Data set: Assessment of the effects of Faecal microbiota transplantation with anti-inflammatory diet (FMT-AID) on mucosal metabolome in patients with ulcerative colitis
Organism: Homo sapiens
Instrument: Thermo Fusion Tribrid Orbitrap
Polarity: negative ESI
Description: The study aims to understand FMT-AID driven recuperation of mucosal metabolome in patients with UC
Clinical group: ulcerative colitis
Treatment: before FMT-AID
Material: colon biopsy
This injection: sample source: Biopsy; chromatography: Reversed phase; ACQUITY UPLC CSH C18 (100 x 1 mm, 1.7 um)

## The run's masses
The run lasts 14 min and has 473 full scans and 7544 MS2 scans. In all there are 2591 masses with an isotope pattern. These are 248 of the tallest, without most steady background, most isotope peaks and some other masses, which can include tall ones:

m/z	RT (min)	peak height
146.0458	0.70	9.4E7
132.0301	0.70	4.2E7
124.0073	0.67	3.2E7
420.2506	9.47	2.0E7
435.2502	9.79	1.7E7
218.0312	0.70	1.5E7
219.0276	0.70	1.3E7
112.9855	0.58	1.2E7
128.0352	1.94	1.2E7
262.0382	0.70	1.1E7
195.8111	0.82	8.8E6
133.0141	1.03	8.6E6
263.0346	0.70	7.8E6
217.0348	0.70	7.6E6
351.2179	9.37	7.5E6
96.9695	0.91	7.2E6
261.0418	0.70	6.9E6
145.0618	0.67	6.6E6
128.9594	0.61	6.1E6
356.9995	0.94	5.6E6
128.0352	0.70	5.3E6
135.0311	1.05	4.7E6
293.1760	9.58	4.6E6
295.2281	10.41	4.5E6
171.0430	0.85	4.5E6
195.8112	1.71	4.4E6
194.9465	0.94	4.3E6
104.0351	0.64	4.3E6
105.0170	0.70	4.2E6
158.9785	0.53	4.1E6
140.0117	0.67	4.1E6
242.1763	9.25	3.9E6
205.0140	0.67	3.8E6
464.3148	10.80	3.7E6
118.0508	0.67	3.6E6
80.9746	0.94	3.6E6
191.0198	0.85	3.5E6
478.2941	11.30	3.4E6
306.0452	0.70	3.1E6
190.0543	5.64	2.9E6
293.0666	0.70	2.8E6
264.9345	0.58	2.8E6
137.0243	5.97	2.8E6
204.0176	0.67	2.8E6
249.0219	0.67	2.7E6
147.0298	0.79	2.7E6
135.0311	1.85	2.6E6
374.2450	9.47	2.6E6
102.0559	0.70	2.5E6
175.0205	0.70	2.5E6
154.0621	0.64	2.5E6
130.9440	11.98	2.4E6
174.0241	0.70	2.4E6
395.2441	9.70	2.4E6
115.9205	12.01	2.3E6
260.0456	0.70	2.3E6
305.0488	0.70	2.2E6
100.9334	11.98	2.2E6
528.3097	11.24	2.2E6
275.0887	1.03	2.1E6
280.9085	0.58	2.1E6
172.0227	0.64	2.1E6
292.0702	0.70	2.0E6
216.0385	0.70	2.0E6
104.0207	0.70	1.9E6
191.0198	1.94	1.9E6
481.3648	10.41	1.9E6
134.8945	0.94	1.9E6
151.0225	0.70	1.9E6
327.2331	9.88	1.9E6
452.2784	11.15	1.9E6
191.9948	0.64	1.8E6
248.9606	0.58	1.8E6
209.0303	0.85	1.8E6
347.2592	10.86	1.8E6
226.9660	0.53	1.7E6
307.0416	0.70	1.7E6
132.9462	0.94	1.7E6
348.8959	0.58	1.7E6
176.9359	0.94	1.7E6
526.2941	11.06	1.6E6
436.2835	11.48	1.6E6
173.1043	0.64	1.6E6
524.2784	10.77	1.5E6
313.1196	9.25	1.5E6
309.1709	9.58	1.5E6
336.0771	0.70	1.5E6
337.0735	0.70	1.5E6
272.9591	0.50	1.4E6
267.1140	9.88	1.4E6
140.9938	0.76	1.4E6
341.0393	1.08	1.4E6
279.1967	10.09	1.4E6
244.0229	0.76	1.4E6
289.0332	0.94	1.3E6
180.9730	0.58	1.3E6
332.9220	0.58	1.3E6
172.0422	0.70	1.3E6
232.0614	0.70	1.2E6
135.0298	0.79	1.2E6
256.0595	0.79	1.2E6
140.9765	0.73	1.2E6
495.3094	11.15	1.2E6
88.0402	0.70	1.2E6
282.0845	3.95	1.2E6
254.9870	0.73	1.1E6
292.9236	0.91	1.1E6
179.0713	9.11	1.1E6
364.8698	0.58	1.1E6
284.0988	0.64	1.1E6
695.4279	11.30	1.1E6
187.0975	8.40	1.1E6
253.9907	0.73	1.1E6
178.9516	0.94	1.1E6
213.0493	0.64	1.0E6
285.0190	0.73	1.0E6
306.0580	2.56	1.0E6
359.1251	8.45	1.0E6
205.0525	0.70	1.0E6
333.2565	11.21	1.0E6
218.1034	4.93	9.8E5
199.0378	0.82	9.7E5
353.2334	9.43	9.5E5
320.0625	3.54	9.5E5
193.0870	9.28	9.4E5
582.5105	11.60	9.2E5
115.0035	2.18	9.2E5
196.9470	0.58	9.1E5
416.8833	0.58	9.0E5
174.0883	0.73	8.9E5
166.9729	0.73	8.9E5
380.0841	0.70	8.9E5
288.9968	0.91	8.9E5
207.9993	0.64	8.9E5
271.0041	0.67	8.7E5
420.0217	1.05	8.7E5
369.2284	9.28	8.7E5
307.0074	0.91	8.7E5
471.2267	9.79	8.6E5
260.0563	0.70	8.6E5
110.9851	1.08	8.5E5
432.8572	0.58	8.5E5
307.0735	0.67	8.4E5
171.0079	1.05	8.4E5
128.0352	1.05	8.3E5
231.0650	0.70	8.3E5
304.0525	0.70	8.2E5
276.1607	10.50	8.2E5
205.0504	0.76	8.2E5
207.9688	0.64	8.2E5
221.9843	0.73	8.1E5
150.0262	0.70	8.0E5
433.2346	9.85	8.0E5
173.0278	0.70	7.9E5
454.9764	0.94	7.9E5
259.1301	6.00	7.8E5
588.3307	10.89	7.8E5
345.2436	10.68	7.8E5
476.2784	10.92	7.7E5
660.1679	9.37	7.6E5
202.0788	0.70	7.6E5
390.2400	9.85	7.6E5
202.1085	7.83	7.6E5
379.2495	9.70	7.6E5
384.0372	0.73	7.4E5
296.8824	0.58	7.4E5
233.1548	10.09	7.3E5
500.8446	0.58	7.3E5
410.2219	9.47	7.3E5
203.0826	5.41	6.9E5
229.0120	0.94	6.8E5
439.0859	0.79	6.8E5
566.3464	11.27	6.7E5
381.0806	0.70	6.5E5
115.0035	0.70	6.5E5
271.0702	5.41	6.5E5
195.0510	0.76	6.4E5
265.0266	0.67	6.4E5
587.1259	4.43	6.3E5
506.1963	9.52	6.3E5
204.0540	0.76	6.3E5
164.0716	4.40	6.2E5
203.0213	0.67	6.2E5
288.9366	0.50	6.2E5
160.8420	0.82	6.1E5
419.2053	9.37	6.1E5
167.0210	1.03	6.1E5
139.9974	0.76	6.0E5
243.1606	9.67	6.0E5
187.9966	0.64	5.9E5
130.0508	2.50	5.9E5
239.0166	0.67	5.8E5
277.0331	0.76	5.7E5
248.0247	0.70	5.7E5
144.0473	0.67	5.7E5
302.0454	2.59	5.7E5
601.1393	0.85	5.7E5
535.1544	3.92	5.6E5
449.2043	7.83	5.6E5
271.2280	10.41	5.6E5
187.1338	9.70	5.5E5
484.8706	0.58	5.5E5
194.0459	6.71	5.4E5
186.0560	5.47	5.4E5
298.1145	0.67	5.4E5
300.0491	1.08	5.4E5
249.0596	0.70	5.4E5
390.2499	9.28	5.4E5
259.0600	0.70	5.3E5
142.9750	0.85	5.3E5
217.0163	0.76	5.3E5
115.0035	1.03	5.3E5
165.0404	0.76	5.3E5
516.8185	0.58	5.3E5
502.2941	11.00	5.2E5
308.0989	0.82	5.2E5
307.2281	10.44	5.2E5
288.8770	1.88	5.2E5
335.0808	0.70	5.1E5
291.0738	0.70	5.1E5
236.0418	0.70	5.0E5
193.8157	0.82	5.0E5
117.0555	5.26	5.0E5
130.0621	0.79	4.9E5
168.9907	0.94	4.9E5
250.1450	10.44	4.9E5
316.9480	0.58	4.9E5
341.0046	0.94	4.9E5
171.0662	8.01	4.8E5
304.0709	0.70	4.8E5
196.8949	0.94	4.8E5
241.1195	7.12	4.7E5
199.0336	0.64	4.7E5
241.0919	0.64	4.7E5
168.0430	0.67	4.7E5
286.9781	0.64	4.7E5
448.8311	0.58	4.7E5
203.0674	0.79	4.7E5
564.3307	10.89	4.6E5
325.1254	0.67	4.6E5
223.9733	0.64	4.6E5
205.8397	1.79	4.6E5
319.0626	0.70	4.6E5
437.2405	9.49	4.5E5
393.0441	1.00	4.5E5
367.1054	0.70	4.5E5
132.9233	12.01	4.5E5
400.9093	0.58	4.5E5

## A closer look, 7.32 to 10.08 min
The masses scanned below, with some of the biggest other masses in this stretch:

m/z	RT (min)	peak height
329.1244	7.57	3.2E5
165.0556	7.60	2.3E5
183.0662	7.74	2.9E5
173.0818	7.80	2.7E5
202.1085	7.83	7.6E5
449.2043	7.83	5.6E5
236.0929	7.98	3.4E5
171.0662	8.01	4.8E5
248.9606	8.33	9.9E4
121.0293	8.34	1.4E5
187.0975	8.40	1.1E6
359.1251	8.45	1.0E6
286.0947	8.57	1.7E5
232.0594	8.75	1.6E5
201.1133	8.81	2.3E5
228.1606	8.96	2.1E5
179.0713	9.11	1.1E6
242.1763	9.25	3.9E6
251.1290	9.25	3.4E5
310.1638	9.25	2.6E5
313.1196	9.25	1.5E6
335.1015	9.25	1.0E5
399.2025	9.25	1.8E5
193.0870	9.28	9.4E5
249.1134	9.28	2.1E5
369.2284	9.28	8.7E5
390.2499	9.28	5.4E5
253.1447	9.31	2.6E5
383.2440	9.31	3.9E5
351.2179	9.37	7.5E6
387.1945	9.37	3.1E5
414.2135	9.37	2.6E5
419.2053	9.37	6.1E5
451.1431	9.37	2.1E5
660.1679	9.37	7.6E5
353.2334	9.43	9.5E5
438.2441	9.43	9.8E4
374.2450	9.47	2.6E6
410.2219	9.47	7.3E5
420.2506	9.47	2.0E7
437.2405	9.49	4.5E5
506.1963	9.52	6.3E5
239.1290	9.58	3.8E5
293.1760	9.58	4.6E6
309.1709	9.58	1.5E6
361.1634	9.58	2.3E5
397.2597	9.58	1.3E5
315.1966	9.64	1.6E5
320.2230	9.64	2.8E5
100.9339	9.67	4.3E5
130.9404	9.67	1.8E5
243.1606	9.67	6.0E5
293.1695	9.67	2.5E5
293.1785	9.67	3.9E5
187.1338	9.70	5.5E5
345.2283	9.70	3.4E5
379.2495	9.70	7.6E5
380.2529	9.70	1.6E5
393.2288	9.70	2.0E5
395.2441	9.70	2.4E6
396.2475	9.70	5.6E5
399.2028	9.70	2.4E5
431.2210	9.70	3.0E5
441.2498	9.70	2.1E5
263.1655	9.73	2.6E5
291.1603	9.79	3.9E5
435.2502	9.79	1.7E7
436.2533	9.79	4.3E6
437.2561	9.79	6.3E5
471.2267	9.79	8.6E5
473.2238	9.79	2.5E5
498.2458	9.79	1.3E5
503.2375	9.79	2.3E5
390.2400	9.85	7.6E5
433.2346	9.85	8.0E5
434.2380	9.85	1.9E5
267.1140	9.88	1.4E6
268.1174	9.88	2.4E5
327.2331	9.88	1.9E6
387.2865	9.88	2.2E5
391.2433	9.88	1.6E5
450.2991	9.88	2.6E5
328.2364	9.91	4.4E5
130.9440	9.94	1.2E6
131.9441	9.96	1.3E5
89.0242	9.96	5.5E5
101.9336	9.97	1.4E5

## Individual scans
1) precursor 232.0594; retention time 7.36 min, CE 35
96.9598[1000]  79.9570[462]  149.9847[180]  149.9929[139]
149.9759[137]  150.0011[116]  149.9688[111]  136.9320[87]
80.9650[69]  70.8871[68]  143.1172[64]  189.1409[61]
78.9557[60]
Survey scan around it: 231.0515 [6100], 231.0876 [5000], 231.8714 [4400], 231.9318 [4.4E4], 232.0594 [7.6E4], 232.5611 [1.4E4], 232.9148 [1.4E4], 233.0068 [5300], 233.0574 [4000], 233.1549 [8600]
Likely inorganic or metal-containing ion.

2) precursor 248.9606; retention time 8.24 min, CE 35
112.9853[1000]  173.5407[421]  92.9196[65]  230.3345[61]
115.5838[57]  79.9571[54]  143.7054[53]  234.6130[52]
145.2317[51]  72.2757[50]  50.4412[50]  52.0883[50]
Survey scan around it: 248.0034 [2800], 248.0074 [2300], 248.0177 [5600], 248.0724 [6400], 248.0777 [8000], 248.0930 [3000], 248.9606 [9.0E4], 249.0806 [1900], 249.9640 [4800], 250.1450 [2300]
Likely inorganic or metal-containing ion. This scan alone may not settle the call.

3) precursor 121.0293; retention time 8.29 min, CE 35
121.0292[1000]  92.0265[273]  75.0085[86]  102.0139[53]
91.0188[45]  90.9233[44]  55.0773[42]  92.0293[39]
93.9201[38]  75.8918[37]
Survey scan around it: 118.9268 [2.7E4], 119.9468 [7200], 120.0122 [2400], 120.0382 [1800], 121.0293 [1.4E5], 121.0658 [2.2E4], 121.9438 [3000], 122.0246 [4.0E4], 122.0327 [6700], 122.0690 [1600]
Ion formula C7H5O2-; adduct and structure open. This scan alone may not settle the call.

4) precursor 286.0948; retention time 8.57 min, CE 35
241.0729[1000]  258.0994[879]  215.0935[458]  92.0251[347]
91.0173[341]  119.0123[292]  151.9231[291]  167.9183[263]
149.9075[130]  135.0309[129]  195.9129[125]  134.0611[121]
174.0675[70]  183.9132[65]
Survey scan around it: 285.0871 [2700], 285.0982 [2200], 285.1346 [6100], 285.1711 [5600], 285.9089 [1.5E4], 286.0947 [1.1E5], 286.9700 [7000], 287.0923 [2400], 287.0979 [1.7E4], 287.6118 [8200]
Formula only (level 4): C13H13N5O3, [M-H]-.
Peaks: 258.0994 C12H12N5O2- (loss of CO) | 241.0729 C12H9N4O2- (loss of CH3NO) | 215.0935 C11H11N4O- (loss of C2HNO2) | 174.0675 C9H8N3O- | 135.0309 C5H3N4O- | 134.0611 C8H8NO- | 92.0251 C4H2N3- | 91.0173 C4HN3-•

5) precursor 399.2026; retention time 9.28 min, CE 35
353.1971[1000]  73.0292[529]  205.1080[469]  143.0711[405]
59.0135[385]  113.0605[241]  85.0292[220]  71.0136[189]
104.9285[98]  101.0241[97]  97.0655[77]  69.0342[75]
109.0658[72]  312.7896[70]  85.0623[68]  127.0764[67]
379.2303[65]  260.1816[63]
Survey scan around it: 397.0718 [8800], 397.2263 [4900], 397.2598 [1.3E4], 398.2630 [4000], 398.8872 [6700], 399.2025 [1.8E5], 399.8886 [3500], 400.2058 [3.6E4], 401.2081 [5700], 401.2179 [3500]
Ion formula C20H31O8-; adduct and structure open.
Peaks: 353.1971 C19H29O6- (loss of CH2O2) | 205.1080 C9H17O5- | 143.0711 C7H11O3- | 127.0764 C7H11O2- | 113.0605 C6H9O2- | 109.0658 C7H9O- | 101.0241 C4H5O3- | 97.0655 C6H9O- | 85.0292 C4H5O2- | 73.0292 C3H5O2- | 71.0136 C3H3O2- | 69.0342 C4H5O- | 59.0135 C2H3O2-

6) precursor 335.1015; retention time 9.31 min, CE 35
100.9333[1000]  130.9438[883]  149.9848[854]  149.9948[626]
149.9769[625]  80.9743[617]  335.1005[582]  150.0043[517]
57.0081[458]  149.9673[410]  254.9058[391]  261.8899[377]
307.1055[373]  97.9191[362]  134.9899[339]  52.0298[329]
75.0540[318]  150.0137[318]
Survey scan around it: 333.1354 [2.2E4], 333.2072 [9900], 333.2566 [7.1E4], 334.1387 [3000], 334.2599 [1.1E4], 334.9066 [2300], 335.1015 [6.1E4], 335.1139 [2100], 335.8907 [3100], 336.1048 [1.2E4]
Ion formula C17H16N2NaO4-; adduct and structure open. Another ion of the same compound would help confirm this. Much of the strong signal is not assigned to this ion.

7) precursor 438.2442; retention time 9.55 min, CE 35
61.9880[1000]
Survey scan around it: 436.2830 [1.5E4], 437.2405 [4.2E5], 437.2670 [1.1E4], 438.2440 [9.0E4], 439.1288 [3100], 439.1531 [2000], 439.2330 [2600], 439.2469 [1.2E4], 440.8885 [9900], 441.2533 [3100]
Tentative formulas, best first: C20H41NO5PS- 0.20.

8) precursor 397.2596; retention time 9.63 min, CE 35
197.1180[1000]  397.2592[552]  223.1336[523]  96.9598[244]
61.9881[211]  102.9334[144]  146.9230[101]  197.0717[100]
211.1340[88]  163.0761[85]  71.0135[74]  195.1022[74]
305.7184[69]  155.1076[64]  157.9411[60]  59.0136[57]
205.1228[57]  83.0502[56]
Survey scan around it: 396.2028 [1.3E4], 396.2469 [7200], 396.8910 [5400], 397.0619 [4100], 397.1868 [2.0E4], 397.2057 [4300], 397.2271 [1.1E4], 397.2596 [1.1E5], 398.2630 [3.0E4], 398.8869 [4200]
Ion formula C22H37O6-; adduct and structure open. Likely class: Fatty Acyls.
Peaks: 397.2592 C22H37O6- precursor | 223.1336 C13H19O3- | 211.1340 C12H19O3- | 205.1228 C13H17O2- | 197.1180 C11H17O3- | 195.1022 C11H15O3- | 163.0761 C10H11O2- | 155.1076 C9H15O2- | 83.0502 C5H7O- | 71.0135 C3H3O2- | 59.0136 C2H3O2-

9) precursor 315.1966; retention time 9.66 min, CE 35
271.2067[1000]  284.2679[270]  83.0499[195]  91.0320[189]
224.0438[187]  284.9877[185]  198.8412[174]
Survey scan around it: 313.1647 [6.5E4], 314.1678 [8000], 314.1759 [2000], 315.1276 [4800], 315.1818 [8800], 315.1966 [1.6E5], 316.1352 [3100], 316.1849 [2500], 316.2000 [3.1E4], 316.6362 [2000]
Likely formula C20H28O3 ([M-H]-, ion C20H27O3-).
Chance of each structure for C20H28O3 [M-H]-: 5,6-epoxyretinoate, CC(C=CC12OC1(C)CCCC2(C)C)=CC=CC(C)=CC(=O)O, p=31% | hydroxyretinoate, CC(C=CC1=C(C)C(O)CCC1(C)C)=CC=CC(C)=CC(=O)O, p=6% | not listed, p=63%
Peaks: 271.2067 C19H27O- (loss of CO2) | 83.0499 C5H7O-

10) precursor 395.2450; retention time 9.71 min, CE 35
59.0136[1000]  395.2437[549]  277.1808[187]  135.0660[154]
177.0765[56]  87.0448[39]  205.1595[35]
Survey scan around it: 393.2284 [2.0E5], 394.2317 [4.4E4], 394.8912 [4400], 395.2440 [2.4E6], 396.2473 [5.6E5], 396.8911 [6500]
[M-H]- of C22H36O6, probably CC(C)(C)c1cc(CCC(=O)OCC(CO)(CO)CO)cc(C(C)(C)C)c1O.
Chance of each structure for C22H36O6 [M-H]-: CC(C)(C)c1cc(CCC(=O)OCC(CO)(CO)CO)cc(C(C)(C)C)c1O, p=73% | CCCCc1cc(CCC(=O)OCC(CO)(CO)CO)cc(CCCC)c1O, p=3% | not listed, p=24%
Peaks: 395.2437 C22H35O6- precursor | 277.1808 C17H25O3- | 177.0765 C7H13O5- | 135.0660 C5H11O4- | 59.0136 C2H3O2- acetate or sugar cross-ring ion

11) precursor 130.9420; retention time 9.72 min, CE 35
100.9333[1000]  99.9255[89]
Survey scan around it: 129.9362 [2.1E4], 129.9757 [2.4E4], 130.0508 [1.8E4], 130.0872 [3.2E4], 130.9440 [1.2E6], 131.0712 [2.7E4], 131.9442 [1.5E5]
Likely inorganic or metal-containing ion.

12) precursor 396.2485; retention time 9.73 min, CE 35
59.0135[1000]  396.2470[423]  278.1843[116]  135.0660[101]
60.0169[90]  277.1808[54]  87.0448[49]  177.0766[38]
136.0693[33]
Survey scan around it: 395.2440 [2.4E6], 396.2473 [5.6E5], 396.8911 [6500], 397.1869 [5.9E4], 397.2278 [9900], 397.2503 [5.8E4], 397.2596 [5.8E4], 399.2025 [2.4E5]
[M-H]- of C22H36O6; best candidate, uncertain: CC(C)(C)c1cc(CCC(=O)OCC(CO)(CO)CO)cc(C(C)(C)C)c1O. The selected precursor is its M+1 isotope peak.

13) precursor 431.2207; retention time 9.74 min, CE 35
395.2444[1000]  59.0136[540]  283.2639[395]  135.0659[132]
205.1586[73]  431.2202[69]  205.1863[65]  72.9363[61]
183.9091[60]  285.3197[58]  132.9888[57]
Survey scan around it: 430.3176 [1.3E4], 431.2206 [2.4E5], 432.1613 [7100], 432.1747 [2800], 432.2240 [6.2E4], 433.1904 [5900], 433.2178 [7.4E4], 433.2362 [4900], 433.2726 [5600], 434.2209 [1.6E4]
Elutes with scan 10, and together they fit one molecule, C22H36O6, as [M-H]- there and [M+Cl]- here. So this ion is probably C22H36ClO6-.
Peaks: 431.2202 C22H36ClO6- precursor | 283.2639 C18H35O2- | 205.1586 C14H21O- | 135.0659 C5H11O4- | 59.0136 C2H3O2-

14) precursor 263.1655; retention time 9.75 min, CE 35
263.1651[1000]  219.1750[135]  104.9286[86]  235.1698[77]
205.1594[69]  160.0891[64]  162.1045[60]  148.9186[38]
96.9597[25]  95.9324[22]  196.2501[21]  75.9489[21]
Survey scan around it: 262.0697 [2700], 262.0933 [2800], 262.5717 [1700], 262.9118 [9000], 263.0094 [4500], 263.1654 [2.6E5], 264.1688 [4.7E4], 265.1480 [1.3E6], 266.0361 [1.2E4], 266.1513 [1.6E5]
Likely formula C16H24O3 ([M-H]-, ion C16H23O3-).
Chance of each structure for C16H24O3 [M-H]-: 2-(3,5-ditert-butyl-4-hydroxyphenyl)acetic acid, CC(C)(C)c1cc(CC(=O)O)cc(C(C)(C)C)c1O, p=19% | (3,5-ditert-butylphenyl)methyl hydrogen carbonate, CC(C)(C)c1cc(COC(=O)O)cc(C(C)(C)C)c1, p=3% | not listed, p=78%
Peaks: 263.1651 C16H23O3- precursor | 235.1698 C15H23O2- (loss of CO) | 219.1750 C15H23O- (loss of CO2) | 205.1594 C14H21O- (loss of C2H2O2) | 162.1045 C11H14O-• | 160.0891 C11H12O-•

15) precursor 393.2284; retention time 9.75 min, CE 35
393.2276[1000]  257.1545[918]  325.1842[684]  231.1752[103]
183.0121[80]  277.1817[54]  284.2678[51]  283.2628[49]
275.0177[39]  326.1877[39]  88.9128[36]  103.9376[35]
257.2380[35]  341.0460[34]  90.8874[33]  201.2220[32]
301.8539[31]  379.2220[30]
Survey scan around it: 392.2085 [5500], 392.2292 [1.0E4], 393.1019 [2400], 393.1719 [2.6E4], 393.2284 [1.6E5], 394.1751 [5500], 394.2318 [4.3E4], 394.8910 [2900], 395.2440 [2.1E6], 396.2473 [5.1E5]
Likely formula C22H34O6 ([M-H]-, ion C22H33O6-).
Chance of each structure for C22H34O6 [M-H]-: CC(C)(C)c1cc(C=CC(=O)OCC(CO)(CO)CO)cc(C(C)(C)C)c1O (in silico), p=20% | not listed, p=80%
Peaks: 393.2276 C22H33O6- precursor | 257.1545 C17H21O2- | 231.1752 C16H23O-

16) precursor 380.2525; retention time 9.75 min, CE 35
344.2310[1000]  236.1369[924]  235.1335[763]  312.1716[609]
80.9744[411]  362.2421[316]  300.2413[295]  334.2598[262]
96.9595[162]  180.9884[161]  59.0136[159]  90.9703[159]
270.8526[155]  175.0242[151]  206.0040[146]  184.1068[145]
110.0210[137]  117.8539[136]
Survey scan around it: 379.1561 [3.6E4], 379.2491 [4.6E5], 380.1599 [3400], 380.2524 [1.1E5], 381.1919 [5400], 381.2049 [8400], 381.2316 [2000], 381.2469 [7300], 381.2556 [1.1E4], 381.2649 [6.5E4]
Ion formula C22H35O5-; adduct and structure open. The selected precursor is its M+1 isotope peak.

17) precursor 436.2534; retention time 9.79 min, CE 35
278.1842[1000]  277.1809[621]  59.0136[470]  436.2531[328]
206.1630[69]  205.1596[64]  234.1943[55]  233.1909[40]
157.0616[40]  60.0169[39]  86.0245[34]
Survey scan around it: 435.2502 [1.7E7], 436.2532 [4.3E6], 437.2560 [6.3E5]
Likely formula C23H36N2O6 ([M-H]-, ion C23H35N2O6-). The selected precursor is its M+1 isotope peak.

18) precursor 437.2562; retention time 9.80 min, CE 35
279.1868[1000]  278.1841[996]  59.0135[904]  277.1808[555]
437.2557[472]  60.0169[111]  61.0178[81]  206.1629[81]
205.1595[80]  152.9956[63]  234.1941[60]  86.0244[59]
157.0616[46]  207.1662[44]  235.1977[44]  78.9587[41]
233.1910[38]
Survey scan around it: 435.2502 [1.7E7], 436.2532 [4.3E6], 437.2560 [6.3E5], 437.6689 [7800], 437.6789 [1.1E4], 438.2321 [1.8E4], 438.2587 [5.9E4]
Not annotated.

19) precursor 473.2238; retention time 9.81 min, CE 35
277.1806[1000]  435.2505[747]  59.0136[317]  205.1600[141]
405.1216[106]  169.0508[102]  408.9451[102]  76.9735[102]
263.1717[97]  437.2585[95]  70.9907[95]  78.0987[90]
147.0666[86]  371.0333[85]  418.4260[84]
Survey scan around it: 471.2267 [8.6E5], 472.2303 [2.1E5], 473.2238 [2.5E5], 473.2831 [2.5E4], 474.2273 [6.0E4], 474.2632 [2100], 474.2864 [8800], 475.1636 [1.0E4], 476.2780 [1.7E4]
Likely formula C23H36N2O6 ([M+Cl]-, ion C23H36ClN2O6-). The selected precursor is its M+2 isotope peak.

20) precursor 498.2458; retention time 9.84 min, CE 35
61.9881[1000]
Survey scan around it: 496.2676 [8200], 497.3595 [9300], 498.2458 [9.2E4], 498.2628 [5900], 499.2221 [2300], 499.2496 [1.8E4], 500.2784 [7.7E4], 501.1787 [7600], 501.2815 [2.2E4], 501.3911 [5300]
Level 4: C23H35F2N5O3P-.

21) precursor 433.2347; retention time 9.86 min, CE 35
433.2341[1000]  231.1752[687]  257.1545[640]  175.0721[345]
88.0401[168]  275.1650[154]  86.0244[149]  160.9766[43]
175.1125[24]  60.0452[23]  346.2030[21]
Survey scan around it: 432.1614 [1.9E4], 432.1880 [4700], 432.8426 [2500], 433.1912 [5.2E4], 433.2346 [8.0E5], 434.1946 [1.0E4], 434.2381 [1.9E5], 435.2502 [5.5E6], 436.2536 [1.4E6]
Tentative composition C23H33N2O6-.
Peaks: 433.2341 C23H33N2O6- precursor | 275.1650 C17H23O3- | 257.1545 C17H21O2- | 231.1752 C16H23O- | 175.0721 C6H11N2O4- | 88.0401 C3H6NO2- | 86.0244 C3H4NO2-

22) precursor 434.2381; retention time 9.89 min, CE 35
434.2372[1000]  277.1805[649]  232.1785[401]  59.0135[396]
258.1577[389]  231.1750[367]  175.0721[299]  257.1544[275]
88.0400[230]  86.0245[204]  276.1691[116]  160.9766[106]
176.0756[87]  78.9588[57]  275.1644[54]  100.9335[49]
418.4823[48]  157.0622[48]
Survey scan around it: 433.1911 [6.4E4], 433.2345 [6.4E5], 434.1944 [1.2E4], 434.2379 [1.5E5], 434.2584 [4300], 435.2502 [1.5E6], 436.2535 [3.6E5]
Likely formula C23H34N2O6 ([M-H]-, ion C23H33N2O6-). The selected precursor is its M+1 isotope peak.

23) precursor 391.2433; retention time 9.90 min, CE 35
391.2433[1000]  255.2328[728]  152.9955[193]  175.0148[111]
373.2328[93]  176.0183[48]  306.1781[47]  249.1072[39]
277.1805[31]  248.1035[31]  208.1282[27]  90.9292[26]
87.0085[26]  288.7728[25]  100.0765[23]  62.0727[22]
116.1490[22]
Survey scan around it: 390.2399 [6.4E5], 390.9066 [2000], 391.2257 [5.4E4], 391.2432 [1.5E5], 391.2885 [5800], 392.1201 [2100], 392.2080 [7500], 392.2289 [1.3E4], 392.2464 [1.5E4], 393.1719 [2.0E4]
Tentative composition C21H32N3O4-. The selected precursor is its M+1 isotope peak.

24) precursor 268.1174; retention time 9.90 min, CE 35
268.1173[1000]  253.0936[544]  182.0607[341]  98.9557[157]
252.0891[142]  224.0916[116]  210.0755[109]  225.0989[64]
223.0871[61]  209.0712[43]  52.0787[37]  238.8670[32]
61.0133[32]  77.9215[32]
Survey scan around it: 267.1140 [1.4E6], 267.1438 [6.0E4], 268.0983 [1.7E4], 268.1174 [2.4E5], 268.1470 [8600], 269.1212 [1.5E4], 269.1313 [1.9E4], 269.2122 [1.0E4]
Ion formula C16H15N2O2-; adduct and structure open. The selected precursor is its M+1 isotope peak.

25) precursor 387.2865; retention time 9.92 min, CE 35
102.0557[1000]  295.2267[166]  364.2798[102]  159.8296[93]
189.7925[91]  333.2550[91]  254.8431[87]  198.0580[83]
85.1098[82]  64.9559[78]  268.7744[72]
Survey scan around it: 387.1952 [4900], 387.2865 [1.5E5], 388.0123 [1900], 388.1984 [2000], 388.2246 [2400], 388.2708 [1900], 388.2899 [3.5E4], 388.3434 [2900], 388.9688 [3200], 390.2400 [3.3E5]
Tentative composition C20H39N2O5-.
Chance of each structure for C19H38N2O3 [M+HCOO]-: Lauramidopropyl betaine, CCCCCCCCCCCC(=O)NCCC[N+](C)(C)CC(=O)[O-], p=31% | not listed, p=69%
Peaks: 333.2550 C20H33N2O2- (loss of 3 H2O) | 295.2267 C18H31O3- (loss of C2H8N2O2) | 102.0557 C4H8NO2-

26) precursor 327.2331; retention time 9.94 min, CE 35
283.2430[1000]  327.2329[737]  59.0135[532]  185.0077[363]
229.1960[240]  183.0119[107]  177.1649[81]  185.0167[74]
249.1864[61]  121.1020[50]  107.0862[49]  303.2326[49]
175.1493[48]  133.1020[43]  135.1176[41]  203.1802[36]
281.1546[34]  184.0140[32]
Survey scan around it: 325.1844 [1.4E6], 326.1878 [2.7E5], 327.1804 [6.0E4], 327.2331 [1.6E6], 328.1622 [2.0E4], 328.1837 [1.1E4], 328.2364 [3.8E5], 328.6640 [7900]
Likely formula C22H32O2 ([M-H]-, ion C22H31O2-).
Peaks: 327.2329 C22H31O2- precursor | 283.2430 C21H31- (loss of CO2) | 249.1864 C16H25O2- (loss of C6H6) | 229.1960 C17H25- (loss of C5H6O2) | 177.1649 C13H21- | 175.1493 C13H19- | 135.1176 C10H15- | 133.1020 C10H13- | 121.1020 C9H13- | 107.0862 C8H11- | 59.0135 C2H3O2-

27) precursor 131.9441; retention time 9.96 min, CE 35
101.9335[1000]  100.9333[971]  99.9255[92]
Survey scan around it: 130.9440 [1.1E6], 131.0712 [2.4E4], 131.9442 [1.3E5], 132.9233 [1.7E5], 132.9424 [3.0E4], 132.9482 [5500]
Likely inorganic or metal-containing ion.

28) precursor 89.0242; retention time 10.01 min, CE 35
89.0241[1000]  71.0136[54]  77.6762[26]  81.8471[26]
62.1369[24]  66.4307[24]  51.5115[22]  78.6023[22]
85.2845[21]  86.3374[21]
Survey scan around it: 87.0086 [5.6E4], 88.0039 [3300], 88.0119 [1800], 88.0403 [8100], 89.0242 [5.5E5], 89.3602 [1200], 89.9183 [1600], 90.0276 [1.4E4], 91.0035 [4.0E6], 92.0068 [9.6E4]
Ion formula C3H5O3-; adduct and structure open. This scan alone may not settle the call.

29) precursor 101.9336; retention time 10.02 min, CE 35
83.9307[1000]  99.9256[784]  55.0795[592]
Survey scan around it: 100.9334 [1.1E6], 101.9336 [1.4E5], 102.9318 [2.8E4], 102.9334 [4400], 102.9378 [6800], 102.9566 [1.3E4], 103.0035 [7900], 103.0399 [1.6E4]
Likely inorganic or metal-containing ion. This scan alone may not settle the call.

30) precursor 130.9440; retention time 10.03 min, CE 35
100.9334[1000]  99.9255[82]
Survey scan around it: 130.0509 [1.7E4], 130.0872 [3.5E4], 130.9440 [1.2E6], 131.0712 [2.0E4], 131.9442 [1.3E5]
Likely inorganic or metal-containing ion.

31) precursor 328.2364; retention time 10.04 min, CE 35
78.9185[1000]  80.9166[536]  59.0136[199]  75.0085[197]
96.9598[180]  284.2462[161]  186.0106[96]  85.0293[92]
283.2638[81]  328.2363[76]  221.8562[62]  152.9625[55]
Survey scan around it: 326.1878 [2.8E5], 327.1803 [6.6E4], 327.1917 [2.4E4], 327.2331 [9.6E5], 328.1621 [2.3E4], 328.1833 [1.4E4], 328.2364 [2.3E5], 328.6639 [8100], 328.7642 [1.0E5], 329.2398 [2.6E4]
Ion formula C22H31O2-; adduct and structure open. The selected precursor is its M+1 isotope peak.

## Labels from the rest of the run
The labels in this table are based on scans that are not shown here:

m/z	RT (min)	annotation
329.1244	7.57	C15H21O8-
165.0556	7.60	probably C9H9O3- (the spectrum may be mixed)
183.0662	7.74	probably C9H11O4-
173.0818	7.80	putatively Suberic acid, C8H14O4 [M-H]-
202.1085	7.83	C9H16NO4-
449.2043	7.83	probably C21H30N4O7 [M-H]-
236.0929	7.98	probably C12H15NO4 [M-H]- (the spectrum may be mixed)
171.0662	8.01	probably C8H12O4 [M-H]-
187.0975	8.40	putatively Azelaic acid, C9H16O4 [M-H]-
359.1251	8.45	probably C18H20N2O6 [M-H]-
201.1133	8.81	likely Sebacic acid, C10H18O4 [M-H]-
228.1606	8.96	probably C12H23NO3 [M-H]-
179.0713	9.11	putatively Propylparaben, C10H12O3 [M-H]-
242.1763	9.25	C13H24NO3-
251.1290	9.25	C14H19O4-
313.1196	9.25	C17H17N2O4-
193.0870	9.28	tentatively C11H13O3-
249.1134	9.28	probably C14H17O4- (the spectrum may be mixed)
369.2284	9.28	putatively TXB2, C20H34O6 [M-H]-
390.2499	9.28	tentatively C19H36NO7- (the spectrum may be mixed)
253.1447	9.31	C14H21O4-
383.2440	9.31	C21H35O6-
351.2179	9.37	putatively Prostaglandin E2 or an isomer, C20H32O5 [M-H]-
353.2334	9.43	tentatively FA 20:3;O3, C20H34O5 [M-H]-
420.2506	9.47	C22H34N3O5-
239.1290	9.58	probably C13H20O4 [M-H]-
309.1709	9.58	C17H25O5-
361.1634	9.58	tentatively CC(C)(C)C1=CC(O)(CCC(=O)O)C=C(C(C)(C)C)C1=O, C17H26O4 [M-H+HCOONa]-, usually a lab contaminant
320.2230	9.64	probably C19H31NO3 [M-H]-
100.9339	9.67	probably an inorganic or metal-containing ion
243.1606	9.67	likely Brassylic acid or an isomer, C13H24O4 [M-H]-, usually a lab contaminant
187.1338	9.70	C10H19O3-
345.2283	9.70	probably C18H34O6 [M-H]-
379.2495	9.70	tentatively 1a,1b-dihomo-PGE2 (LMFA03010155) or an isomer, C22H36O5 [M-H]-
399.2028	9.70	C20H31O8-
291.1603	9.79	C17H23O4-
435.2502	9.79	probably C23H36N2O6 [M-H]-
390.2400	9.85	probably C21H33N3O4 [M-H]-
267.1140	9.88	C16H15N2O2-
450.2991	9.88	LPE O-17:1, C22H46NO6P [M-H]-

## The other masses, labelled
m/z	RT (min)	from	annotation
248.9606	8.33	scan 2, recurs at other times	probably an inorganic or metal-containing ion (perhaps background, or a peak's tail)
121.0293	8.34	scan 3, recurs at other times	probably C7H5O2- (perhaps background, or a peak's tail)
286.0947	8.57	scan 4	probably C13H13N5O3 [M-H]-
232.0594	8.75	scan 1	probably an inorganic or metal-containing ion
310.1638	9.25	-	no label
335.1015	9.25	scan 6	probably C17H16N2NaO4- (the spectrum may be mixed)
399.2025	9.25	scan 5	C20H31O8-
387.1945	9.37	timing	probably [M+Cl]- of the molecule that gives 351.2179 (putatively Prostaglandin E2 or an isomer)
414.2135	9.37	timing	probably [M+NO3]- of the molecule that gives 351.2179 (putatively Prostaglandin E2 or an isomer)
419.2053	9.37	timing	probably [M-H+HCOONa]- of the molecule that gives 351.2179 (putatively Prostaglandin E2 or an isomer)
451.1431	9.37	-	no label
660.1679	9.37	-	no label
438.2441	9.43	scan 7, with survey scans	probably an isotope peak of 437.2405
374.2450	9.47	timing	probably [M-H]- of the molecule that gives 420.2506 (C21H33N3O3)
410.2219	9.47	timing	probably [M+Cl]- of the molecule that gives 420.2506 (C21H33N3O3)
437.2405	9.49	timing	probably [M+NO3]- of the molecule that gives 420.2506 (C21H33N3O3)
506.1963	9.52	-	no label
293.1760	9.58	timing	probably [M-H]- of the molecule that gives 361.1634 (tentatively CC(C)(C)C1=CC(O)(CCC(=O)O)C=C(C(C)(C)C)C1=O), usually a lab contaminant
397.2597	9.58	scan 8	C22H37O6-
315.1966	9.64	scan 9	probably C20H28O3 [M-H]-
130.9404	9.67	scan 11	probably an inorganic or metal-containing ion
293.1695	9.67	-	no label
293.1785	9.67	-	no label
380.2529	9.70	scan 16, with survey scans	probably an isotope peak of 379.2495
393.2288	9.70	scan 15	probably C22H34O6 [M-H]-
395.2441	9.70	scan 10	likely CC(C)(C)c1cc(CCC(=O)OCC(CO)(CO)CO)cc(C(C)(C)C)c1O, C22H36O6 [M-H]-, usually a lab contaminant
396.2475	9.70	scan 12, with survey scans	probably an isotope peak of 395.2441
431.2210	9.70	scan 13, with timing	probably [M+Cl]- of the molecule that gives 395.2441 (C22H36O6), usually a lab contaminant
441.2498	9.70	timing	probably [M+HCOO]- of the molecule that gives 395.2441 (C22H36O6), usually a lab contaminant
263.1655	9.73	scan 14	probably C16H24O3 [M-H]-
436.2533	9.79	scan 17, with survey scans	probably an isotope peak of 435.2502
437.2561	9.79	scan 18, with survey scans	probably an isotope peak of 435.2502
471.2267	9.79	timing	probably [M+Cl]- of the molecule that gives 435.2502 (C23H36N2O6)
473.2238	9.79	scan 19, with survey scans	probably an isotope peak of 471.2267
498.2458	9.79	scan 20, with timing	C23H35F2N5O3P-, though it may just be [M+NO3]- of the molecule that gives 435.2502 (C23H36N2O6)
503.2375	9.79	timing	probably [M-H+HCOONa]- of the molecule that gives 435.2502 (C23H36N2O6)
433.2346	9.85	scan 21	tentatively C23H33N2O6-
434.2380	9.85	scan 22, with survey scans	probably an isotope peak of 433.2346
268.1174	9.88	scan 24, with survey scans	probably an isotope peak of 267.1140
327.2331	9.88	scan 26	probably C22H32O2 [M-H]-
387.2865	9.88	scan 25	tentatively C20H39N2O5-
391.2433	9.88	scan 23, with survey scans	probably an isotope peak of 390.2400
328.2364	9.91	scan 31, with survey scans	probably an isotope peak of 327.2331
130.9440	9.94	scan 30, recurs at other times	probably an inorganic or metal-containing ion (perhaps background, or a peak's tail)
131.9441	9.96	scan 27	probably an inorganic or metal-containing ion
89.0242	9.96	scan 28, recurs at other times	probably C3H5O3- (perhaps background, or a peak's tail)
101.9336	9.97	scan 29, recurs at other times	probably an inorganic or metal-containing ion (perhaps background, or a peak's tail)

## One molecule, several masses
- At 9.37 min, 4 masses probably come from one molecule, putatively Prostaglandin E2 or an isomer (C20H32O5): 351.2179 [M-H]-, 387.1945 [M+Cl]-, 414.2135 [M+NO3]- and 419.2053 [M-H+HCOONa]-.
- At 9.47 min, 4 masses probably come from one molecule, C21H33N3O3: 420.2506 [M+HCOO]-, 374.2450 [M-H]-, 410.2219 [M+Cl]- and 437.2405 [M+NO3]-.
- At 9.58 min, 2 masses probably come from one molecule, tentatively CC(C)(C)C1=CC(O)(CCC(=O)O)C=C(C(C)(C)C)C1=O (C17H26O4), usually a lab contaminant: 361.1634 [M-H+HCOONa]- and 293.1760 [M-H]-.
- At 9.70 min, 3 masses probably come from one molecule, likely CC(C)(C)c1cc(CCC(=O)OCC(CO)(CO)CO)cc(C(C)(C)C)c1O (C22H36O6), usually a lab contaminant: 395.2441 [M-H]-, 441.2498 [M+HCOO]- and 431.2210 [M+Cl]-.
- At 9.79 min, 3 masses probably come from one molecule, C23H36N2O6: 435.2502 [M-H]-, 471.2267 [M+Cl]- and 503.2375 [M-H+HCOONa]-.